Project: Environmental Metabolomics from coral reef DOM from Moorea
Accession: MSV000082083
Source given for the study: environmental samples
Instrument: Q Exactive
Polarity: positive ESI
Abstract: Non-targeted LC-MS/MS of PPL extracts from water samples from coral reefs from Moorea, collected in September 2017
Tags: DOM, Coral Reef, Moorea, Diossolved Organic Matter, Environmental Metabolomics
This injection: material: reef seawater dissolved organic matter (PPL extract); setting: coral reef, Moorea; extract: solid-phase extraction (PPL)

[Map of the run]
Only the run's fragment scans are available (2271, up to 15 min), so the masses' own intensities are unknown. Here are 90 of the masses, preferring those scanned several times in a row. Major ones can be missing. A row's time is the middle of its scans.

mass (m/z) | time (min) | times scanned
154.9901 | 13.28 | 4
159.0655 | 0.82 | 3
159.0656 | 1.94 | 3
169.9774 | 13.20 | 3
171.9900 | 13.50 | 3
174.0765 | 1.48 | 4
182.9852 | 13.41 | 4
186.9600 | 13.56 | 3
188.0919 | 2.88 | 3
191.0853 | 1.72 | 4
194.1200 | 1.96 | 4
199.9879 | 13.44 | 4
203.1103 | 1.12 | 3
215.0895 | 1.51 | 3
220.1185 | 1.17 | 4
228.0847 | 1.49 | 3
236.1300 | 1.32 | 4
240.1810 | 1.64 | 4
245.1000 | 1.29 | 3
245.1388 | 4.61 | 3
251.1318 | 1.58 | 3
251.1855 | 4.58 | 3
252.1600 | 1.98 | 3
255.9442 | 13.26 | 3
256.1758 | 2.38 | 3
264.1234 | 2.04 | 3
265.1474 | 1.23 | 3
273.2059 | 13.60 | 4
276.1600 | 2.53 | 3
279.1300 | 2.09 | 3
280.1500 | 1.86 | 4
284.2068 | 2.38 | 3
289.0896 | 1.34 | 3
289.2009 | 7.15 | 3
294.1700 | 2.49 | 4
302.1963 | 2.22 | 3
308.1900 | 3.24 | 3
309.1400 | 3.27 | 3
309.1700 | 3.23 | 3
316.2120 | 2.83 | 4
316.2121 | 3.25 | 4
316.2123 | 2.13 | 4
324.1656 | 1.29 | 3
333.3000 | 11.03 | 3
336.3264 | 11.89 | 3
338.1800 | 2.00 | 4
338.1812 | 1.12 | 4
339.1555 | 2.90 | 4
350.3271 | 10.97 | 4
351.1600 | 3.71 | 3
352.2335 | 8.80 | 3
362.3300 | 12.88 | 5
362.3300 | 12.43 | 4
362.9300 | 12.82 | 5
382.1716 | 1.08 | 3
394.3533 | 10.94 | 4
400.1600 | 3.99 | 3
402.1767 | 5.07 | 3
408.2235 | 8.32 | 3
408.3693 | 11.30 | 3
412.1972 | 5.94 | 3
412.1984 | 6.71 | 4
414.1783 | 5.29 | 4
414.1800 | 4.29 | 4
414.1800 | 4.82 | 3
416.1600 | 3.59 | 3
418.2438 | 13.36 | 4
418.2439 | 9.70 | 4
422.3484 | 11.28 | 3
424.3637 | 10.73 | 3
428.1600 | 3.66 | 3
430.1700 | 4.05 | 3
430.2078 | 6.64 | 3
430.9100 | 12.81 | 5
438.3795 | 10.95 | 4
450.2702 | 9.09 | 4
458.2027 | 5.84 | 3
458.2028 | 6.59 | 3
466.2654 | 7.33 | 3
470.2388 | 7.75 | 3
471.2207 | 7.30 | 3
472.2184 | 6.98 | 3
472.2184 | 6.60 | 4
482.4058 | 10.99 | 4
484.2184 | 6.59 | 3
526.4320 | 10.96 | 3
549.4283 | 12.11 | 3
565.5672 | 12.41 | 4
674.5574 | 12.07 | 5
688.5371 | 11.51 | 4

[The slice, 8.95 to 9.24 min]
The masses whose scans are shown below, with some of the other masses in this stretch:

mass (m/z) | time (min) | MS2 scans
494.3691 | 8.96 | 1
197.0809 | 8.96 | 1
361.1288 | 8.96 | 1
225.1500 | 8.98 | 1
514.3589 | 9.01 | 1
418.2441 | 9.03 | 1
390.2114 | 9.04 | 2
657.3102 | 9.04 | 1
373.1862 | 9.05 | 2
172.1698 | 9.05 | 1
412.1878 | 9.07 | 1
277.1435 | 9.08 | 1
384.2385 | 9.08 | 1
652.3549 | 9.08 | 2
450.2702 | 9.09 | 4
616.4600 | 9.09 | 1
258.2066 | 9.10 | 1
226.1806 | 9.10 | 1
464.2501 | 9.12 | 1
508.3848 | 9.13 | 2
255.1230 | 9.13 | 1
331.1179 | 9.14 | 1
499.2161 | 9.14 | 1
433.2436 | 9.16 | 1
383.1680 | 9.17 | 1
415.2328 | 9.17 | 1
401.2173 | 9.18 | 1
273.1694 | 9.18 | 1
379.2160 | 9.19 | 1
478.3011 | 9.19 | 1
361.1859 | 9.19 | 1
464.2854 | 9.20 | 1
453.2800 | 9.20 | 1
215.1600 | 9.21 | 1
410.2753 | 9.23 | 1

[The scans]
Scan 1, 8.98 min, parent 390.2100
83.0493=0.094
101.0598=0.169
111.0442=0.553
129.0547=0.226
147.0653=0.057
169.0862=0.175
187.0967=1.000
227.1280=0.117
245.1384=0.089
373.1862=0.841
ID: Low-mass fragments fit 169.0862 C9H13O3+, 147.0653 C6H11O4+, 129.0547 C6H9O3+, 111.0442 C6H7O2+, 101.0598 C5H9O2+, 83.0493 C5H7O+.

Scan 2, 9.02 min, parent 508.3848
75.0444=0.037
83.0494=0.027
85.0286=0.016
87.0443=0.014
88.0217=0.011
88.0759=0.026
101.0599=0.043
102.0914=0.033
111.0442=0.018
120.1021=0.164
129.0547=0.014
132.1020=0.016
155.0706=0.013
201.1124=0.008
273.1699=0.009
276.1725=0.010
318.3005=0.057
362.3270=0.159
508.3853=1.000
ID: Ranked ion formulas (unconfirmed): C26H54NO8+ 0.79. Assuming C26H54NO8+: fragment formulas: 362.3270 C20H44NO4+, 318.3005 C18H40NO3+, 273.1699 C14H25O5+, 201.1124 C10H17O4+, 155.0706 C8H11O3+, 129.0547 C6H9O3+, 111.0442 C6H7O2+, 101.0599 C5H9O2+, 87.0443 C4H7O2+, 85.0286 C4H5O2+, 83.0494 C5H7O+, 75.0444 C3H7O2+. Mass differences fit C6H10O4 to 362.3270.

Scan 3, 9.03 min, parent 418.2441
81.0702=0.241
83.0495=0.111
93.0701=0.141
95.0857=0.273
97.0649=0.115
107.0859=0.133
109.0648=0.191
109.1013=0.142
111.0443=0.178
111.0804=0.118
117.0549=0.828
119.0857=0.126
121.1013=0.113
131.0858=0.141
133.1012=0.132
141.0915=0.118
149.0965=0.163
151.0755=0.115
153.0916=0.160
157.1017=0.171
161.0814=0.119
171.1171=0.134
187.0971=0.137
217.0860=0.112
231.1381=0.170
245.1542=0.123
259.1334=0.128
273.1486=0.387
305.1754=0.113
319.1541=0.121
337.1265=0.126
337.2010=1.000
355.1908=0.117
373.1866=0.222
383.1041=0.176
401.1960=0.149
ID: C20H36NO8+; most likely C20H32O8 as [M+NH4]+. No structure assigned. This scan alone may not settle the call.
Fragment ions:
373.1866 = C18H29O8+ (loss of C2H7N)
337.2010 = C19H29O5+
319.1541 = C18H23O5+
305.1754 = C18H25O4+
273.1486 = C17H21O3+
217.0860 = C13H13O3+
187.0971 = C9H15O4+
171.1171 = C13H15+
161.0814 = C7H13O4+
157.1017 = C12H13+
153.0916 = C9H13O2+
151.0755 = C9H11O2+
149.0965 = C10H13O+
141.0915 = C8H13O2+
133.1012 = C10H13+
131.0858 = C10H11+
121.1013 = C9H13+
119.0857 = C9H11+
117.0549 = C5H9O3+
111.0804 = C7H11O+
111.0443 = C6H7O2+
109.1013 = C8H13+
109.0648 = C7H9O+
107.0859 = C8H11+
97.0649 = C6H9O+
95.0857 = C7H11+
93.0701 = C7H9+
83.0495 = C5H7O+
81.0702 = C6H9+

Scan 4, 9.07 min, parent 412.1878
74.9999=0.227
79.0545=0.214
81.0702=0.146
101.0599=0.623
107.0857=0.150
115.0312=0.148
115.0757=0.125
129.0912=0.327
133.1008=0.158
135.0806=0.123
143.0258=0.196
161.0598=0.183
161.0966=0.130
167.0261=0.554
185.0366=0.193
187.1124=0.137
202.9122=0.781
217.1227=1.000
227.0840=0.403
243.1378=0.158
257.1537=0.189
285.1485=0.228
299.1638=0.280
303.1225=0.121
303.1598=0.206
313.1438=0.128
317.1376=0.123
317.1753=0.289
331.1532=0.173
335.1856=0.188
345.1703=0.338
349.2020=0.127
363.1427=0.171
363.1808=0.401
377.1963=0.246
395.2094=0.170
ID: Ion formula probably C21H31ClNO5+.
Fragment ions:
349.2020 = C20H29O5+ (loss of CH2ClN)
345.1703 = C17H28ClNO4+•
335.1856 = C19H27O5+ (loss of C2H4ClN)
317.1753 = C19H25O4+ (loss of C2H6ClNO)
313.1438 = C16H24ClNO3+•
303.1598 = C18H23O4+ (loss of C3H8ClNO)
303.1225 = C14H22ClNO4+•
299.1638 = C19H23O3+
285.1485 = C18H21O3+
257.1537 = C17H21O2+ (loss of C4H10ClNO3)
243.1378 = C16H19O2+ (loss of C5H12ClNO3)
227.0840 = C12H16ClO2+ (loss of C9H15NO3)
217.1227 = C14H17O2+ (loss of C7H14ClNO3)
187.1124 = C13H15O+
185.0366 = C9H10ClO2+
167.0261 = C9H8ClO+
161.0966 = C11H13O+
161.0598 = C10H9O2+
143.0258 = C7H8ClO+
135.0806 = C9H11O+
133.1008 = C10H13+
129.0912 = C7H13O2+
115.0757 = C6H11O2+
115.0312 = C6H8Cl+
107.0857 = C8H11+
101.0599 = C5H9O2+
81.0702 = C6H9+
79.0545 = C6H7+
74.9999 = C3H4Cl+

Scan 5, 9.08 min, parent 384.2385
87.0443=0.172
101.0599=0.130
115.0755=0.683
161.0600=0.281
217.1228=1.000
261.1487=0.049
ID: Ion formula probably C20H34NO6+. Another ion of the same compound would help confirm this.
Fragment ions:
161.0600 = C10H9O2+
115.0755 = C6H11O2+
101.0599 = C5H9O2+
87.0443 = C4H7O2+

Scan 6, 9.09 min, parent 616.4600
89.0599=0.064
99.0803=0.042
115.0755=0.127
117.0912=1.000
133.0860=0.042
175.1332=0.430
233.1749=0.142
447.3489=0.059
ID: Ranked ion formulas (unconfirmed): C34H66NO6S+ 0.19. Low-mass fragments fit 117.0912 C6H13O2+, 115.0755 C6H11O2+, 89.0599 C4H9O2+.

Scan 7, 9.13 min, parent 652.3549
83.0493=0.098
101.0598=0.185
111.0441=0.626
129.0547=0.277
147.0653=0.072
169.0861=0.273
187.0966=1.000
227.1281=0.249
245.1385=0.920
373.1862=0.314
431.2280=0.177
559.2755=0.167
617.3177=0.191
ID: C30H54NO14+; most likely C30H50O14 as [M+NH4]+. No structure assigned. Likely class: Carboxylic acids and derivatives.
Fragment ions:
617.3177 = C30H49O13+ (loss of H2O + NH3)
559.2755 = C27H43O12+
431.2280 = C21H35O9+
373.1862 = C18H29O8+
245.1385 = C12H21O5+
227.1281 = C12H19O4+
187.0966 = C9H15O4+
169.0861 = C9H13O3+
147.0653 = C6H11O4+
129.0547 = C6H9O3+
111.0441 = C6H7O2+
101.0598 = C5H9O2+
83.0493 = C5H7O+

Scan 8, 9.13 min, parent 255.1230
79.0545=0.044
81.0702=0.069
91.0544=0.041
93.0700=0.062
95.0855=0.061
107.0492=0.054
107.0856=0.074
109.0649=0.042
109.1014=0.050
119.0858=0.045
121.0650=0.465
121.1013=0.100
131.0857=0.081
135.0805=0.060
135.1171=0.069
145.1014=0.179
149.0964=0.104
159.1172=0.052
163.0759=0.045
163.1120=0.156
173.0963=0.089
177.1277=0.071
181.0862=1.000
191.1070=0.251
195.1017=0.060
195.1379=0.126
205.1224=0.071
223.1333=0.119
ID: The ion is C13H19O5+.
Fragment ions:
195.1017 = C11H15O3+ (loss of C2H4O2)
191.1070 = C12H15O2+ (loss of CH2O2 + H2O)
181.0862 = C10H13O3+ (loss of C3H6O2)
177.1277 = C12H17O+ (loss of CH2O4)
173.0963 = C12H13O+
163.1120 = C11H15O+ (loss of C2H4O4)
163.0759 = C10H11O2+ (loss of C3H8O3)
159.1172 = C12H15+ (loss of CH4O5)
149.0964 = C10H13O+ (loss of C3H6O4)
145.1014 = C11H13+ (loss of C2H6O5)
135.1171 = C10H15+ (loss of C3H4O5)
135.0805 = C9H11O+ (loss of C4H8O4)
131.0857 = C10H11+ (loss of C3H8O5)
121.1013 = C9H13+ (loss of C4H6O5)
121.0650 = C8H9O+ (loss of C5H10O4)
119.0858 = C9H11+ (loss of C4H8O5)
109.1014 = C8H13+ (loss of C5H6O5)
109.0649 = C7H9O+ (loss of C6H10O4)
107.0856 = C8H11+ (loss of C5H8O5)
107.0492 = C7H7O+ (loss of C6H12O4)
95.0855 = C7H11+ (loss of C6H8O5)
93.0700 = C7H9+ (loss of C6H10O5)
91.0544 = C7H7+ (loss of C6H12O5)
81.0702 = C6H9+ (loss of C7H10O5)
79.0545 = C6H7+ (loss of C7H12O5)

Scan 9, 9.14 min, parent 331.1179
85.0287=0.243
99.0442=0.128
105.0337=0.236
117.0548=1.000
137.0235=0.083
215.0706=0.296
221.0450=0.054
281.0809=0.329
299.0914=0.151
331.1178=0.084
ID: C18H19O6+; most likely C18H18O6 as [M+H]+. No structure assigned. Likely class: Benzene and substituted derivatives.
Fragment ions:
331.1178 = C18H19O6+ (precursor)
299.0914 = C17H15O5+ (loss of CH4O)
281.0809 = C17H13O4+
221.0450 = C11H9O5+ (loss of C7H10O)
215.0706 = C13H11O3+ (loss of C5H8O3)
137.0235 = C7H5O3+ (loss of C11H14O3)
117.0548 = C5H9O3+
105.0337 = C7H5O+
99.0442 = C5H7O2+
85.0287 = C4H5O2+

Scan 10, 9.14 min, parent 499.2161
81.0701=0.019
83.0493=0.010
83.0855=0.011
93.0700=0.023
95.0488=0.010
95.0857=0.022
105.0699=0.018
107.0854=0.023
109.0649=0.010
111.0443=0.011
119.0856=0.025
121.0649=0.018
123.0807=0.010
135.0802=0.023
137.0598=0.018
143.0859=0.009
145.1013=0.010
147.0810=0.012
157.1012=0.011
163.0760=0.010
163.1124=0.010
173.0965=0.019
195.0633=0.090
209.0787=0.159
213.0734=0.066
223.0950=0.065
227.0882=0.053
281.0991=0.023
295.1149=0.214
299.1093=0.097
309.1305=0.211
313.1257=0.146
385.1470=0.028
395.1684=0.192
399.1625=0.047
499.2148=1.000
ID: C22H36NaO11+; most likely C22H36O11 as [M+Na]+. No structure assigned.
Fragment ions:
499.2148 = C22H36NaO11+ (precursor)
399.1625 = C17H28NaO9+ (loss of C5H8O2)
395.1684 = C18H28NaO8+ (loss of C4H8O3)
385.1470 = C16H26NaO9+ (loss of C6H10O2)
313.1257 = C13H22NaO7+ (loss of C9H14O4)
309.1305 = C14H22NaO6+ (loss of C8H14O5)
295.1149 = C13H20NaO6+
281.0991 = C12H18NaO6+
227.0882 = C9H16NaO5+
223.0950 = C10H16NaO4+
213.0734 = C8H14NaO5+
209.0787 = C9H14NaO4+
195.0633 = C8H12NaO4+
173.0965 = C12H13O+
163.1124 = C11H15O+
163.0760 = C10H11O2+
157.1012 = C12H13+
147.0810 = C10H11O+
145.1013 = C11H13+
143.0859 = C11H11+
137.0598 = C8H9O2+
135.0802 = C9H11O+
123.0807 = C8H11O+
121.0649 = C8H9O+
119.0856 = C9H11+
111.0443 = C6H7O2+
109.0649 = C7H9O+
107.0854 = C8H11+
105.0699 = C8H9+
95.0857 = C7H11+
95.0488 = C6H7O+
93.0700 = C7H9+
83.0855 = C6H11+
83.0493 = C5H7O+
81.0701 = C6H9+

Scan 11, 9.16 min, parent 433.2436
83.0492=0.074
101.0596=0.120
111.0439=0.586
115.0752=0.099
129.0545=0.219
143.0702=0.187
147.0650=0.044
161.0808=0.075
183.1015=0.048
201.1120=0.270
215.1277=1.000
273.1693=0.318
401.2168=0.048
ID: C21H37O9+; most likely C21H36O9 as [M+H]+. No structure assigned.
Fragment ions:
401.2168 = C20H33O8+ (loss of CH4O)
273.1693 = C14H25O5+ (loss of C7H12O4)
215.1277 = C11H19O4+
201.1120 = C10H17O4+
183.1015 = C10H15O3+
161.0808 = C7H13O4+
147.0650 = C6H11O4+
143.0702 = C7H11O3+
129.0545 = C6H9O3+
115.0752 = C6H11O2+
111.0439 = C6H7O2+
101.0596 = C5H9O2+
83.0492 = C5H7O+

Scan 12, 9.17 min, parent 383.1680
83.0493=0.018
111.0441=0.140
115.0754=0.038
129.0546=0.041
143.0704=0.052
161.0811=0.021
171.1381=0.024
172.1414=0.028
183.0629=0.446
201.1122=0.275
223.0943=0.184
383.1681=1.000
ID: C17H28NaO8+; most likely C17H28O8 as [M+Na]+. No structure assigned.
Fragment ions:
383.1681 = C17H28NaO8+ (precursor)
223.0943 = C10H16NaO4+ (loss of C7H12O4)
201.1122 = C10H17O4+ (loss of C7H11NaO4)
183.0629 = C7H12NaO4+
171.1381 = C10H19O2+
161.0811 = C7H13O4+
143.0704 = C7H11O3+
129.0546 = C6H9O3+
115.0754 = C6H11O2+
111.0441 = C6H7O2+
83.0493 = C5H7O+

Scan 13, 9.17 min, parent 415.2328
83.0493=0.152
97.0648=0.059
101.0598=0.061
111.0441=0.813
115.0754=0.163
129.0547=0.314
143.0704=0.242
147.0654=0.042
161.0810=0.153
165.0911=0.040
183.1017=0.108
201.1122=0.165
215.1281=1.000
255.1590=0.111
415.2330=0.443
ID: Comes out with scan 11, and the two masses fit one molecule, C21H36O9, as [M+H]+ there and [M+H-H2O]+ here. So this ion is probably C21H35O8+.
Fragment ions:
415.2330 = C21H35O8+ (precursor)
255.1590 = C14H23O4+ (loss of C7H12O4)
215.1281 = C11H19O4+
201.1122 = C10H17O4+
183.1017 = C10H15O3+
165.0911 = C10H13O2+
161.0810 = C7H13O4+
147.0654 = C6H11O4+
143.0704 = C7H11O3+
129.0547 = C6H9O3+
115.0754 = C6H11O2+
111.0441 = C6H7O2+
101.0598 = C5H9O2+
97.0648 = C6H9O+
83.0493 = C5H7O+

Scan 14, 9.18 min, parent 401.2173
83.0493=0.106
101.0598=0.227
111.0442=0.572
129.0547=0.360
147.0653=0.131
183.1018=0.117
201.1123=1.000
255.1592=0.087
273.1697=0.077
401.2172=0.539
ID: The ion is C20H33O8+. Likely class: Carboxylic acids and derivatives.
Fragment ions:
401.2172 = C20H33O8+ (precursor)
273.1697 = C14H25O5+ (loss of C6H8O3)
255.1592 = C14H23O4+ (loss of C6H10O4)
201.1123 = C10H17O4+
183.1018 = C10H15O3+
147.0653 = C6H11O4+
129.0547 = C6H9O3+
111.0442 = C6H7O2+
101.0598 = C5H9O2+
83.0493 = C5H7O+

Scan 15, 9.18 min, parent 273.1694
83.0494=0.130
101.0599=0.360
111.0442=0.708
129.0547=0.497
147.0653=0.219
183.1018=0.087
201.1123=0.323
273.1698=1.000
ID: The ion is C14H25O5+.
Fragment ions:
273.1698 = C14H25O5+ (precursor)
201.1123 = C10H17O4+ (loss of C4H8O)
183.1018 = C10H15O3+ (loss of C4H10O2)
147.0653 = C6H11O4+ (loss of C8H14O)
129.0547 = C6H9O3+ (loss of C8H16O2)
111.0442 = C6H7O2+ (loss of C8H18O3)
101.0599 = C5H9O2+ (loss of C9H16O3)
83.0494 = C5H7O+ (loss of C9H18O4)

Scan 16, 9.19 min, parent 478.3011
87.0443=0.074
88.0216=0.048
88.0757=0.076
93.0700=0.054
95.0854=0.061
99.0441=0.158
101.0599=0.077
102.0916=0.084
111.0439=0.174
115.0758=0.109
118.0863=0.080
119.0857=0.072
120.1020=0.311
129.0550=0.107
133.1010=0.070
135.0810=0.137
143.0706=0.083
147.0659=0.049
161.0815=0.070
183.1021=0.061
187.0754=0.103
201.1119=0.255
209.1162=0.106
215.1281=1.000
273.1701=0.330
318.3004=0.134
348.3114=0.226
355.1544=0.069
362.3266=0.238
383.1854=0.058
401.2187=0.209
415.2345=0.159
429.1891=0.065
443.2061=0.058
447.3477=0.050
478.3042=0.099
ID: Ion formula probably C23H44NO9+.
Fragment ions:
478.3042 = C23H44NO9+ (precursor)
401.2187 = C20H33O8+
362.3266 = C20H44NO4+ (loss of C3O5)
348.3114 = C19H42NO4+ (loss of C4H2O5)
318.3004 = C18H40NO3+ (loss of C5H4O6)
273.1701 = C14H25O5+
215.1281 = C11H19O4+
201.1119 = C10H17O4+
187.0754 = C12H11O2+
183.1021 = C10H15O3+
161.0815 = C7H13O4+
147.0659 = C6H11O4+
143.0706 = C7H11O3+
135.0810 = C9H11O+
133.1010 = C10H13+
129.0550 = C6H9O3+
119.0857 = C9H11+
115.0758 = C6H11O2+
111.0439 = C6H7O2+
101.0599 = C5H9O2+
99.0441 = C5H7O2+
95.0854 = C7H11+
93.0700 = C7H9+
87.0443 = C4H7O2+

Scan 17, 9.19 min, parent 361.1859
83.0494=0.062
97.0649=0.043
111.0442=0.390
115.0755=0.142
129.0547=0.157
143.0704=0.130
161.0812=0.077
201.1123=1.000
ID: Appears at about the same time as scan 12, and together they fit one molecule, C17H28O8, as [M+Na]+ there and [M+H]+ here. That would make the ion C17H29O8+.
Fragment ions:
201.1123 = C10H17O4+ (loss of C7H12O4)
161.0812 = C7H13O4+
143.0704 = C7H11O3+
129.0547 = C6H9O3+
115.0755 = C6H11O2+
111.0442 = C6H7O2+
97.0649 = C6H9O+
83.0494 = C5H7O+

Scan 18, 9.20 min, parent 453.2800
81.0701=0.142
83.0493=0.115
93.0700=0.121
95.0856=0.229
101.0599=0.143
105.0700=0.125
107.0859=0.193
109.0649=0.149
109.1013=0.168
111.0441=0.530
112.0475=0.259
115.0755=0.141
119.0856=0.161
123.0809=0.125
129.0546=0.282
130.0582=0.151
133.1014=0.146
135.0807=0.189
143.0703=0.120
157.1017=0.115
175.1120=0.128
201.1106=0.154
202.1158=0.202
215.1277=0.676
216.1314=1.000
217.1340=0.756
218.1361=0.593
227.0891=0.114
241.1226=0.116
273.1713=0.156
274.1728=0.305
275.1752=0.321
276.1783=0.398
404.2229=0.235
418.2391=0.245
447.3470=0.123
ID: Low-mass fragments fit 157.1017 C12H13+, 143.0703 C7H11O3+, 135.0807 C9H11O+, 133.1014 C10H13+, 129.0546 C6H9O3+, 123.0809 C8H11O+, 119.0856 C9H11+, 115.0755 C6H11O2+, 111.0441 C6H7O2+, 109.1013 C8H13+, 109.0649 C7H9O+, 107.0859 C8H11+, 105.0700 C8H9+, 101.0599 C5H9O2+, 95.0856 C7H11+, 93.0700 C7H9+, 83.0493 C5H7O+, 81.0701 C6H9+.

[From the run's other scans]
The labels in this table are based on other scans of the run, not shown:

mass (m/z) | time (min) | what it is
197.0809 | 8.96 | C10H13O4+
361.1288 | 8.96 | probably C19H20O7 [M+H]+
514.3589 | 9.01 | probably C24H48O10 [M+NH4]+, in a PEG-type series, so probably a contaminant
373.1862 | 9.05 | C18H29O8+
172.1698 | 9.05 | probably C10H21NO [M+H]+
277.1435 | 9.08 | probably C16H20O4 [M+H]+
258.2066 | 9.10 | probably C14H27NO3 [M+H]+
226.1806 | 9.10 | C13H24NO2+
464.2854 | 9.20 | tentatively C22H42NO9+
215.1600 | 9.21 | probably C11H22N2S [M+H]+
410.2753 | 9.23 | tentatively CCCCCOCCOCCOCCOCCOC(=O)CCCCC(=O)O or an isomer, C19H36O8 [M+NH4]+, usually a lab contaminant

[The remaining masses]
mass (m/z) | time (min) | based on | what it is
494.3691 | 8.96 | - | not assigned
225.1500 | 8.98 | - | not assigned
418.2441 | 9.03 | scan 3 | probably C20H32O8 [M+NH4]+
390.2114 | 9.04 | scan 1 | not assigned
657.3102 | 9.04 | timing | probably [M+Na]+ of the molecule that gives 652.3549 (C30H50O14)
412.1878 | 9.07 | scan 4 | tentatively C21H31ClNO5+
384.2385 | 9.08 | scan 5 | tentatively C20H34NO6+
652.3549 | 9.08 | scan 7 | probably C30H50O14 [M+NH4]+
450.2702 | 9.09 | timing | probably [M+NH4]+ of the molecule that gives 433.2436 (C21H36O9)
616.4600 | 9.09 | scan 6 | not assigned
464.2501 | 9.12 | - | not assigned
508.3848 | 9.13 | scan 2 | not assigned
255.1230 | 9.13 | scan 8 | C13H19O5+
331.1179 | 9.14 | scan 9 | probably C18H18O6 [M+H]+
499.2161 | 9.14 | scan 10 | probably C22H36O11 [M+Na]+
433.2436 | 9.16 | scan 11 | probably C21H36O9 [M+H]+
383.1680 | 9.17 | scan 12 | probably C17H28O8 [M+Na]+
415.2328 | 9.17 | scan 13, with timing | probably [M+H-H2O]+ of the molecule that gives 433.2436 (C21H36O9)
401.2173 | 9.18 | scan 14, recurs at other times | C20H33O8+ (perhaps background, or a peak's tail)
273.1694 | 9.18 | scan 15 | C14H25O5+
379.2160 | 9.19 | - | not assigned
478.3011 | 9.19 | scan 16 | tentatively C23H44NO9+
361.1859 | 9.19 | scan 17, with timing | probably [M+H]+ of the molecule that gives 383.1680 (C17H28O8)
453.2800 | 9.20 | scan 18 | not assigned

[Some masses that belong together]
- At 9.08 min, 2 masses probably come from one molecule, C30H50O14: 652.3549 [M+NH4]+ and 657.3102 [M+Na]+.
- At 9.16 min, 3 masses probably come from one molecule, C21H36O9: 433.2436 [M+H]+, 450.2702 [M+NH4]+ and 415.2328 [M+H-H2O]+.
- At 9.17 min, 2 masses probably come from one molecule, C17H28O8: 383.1680 [M+Na]+ and 361.1859 [M+H]+.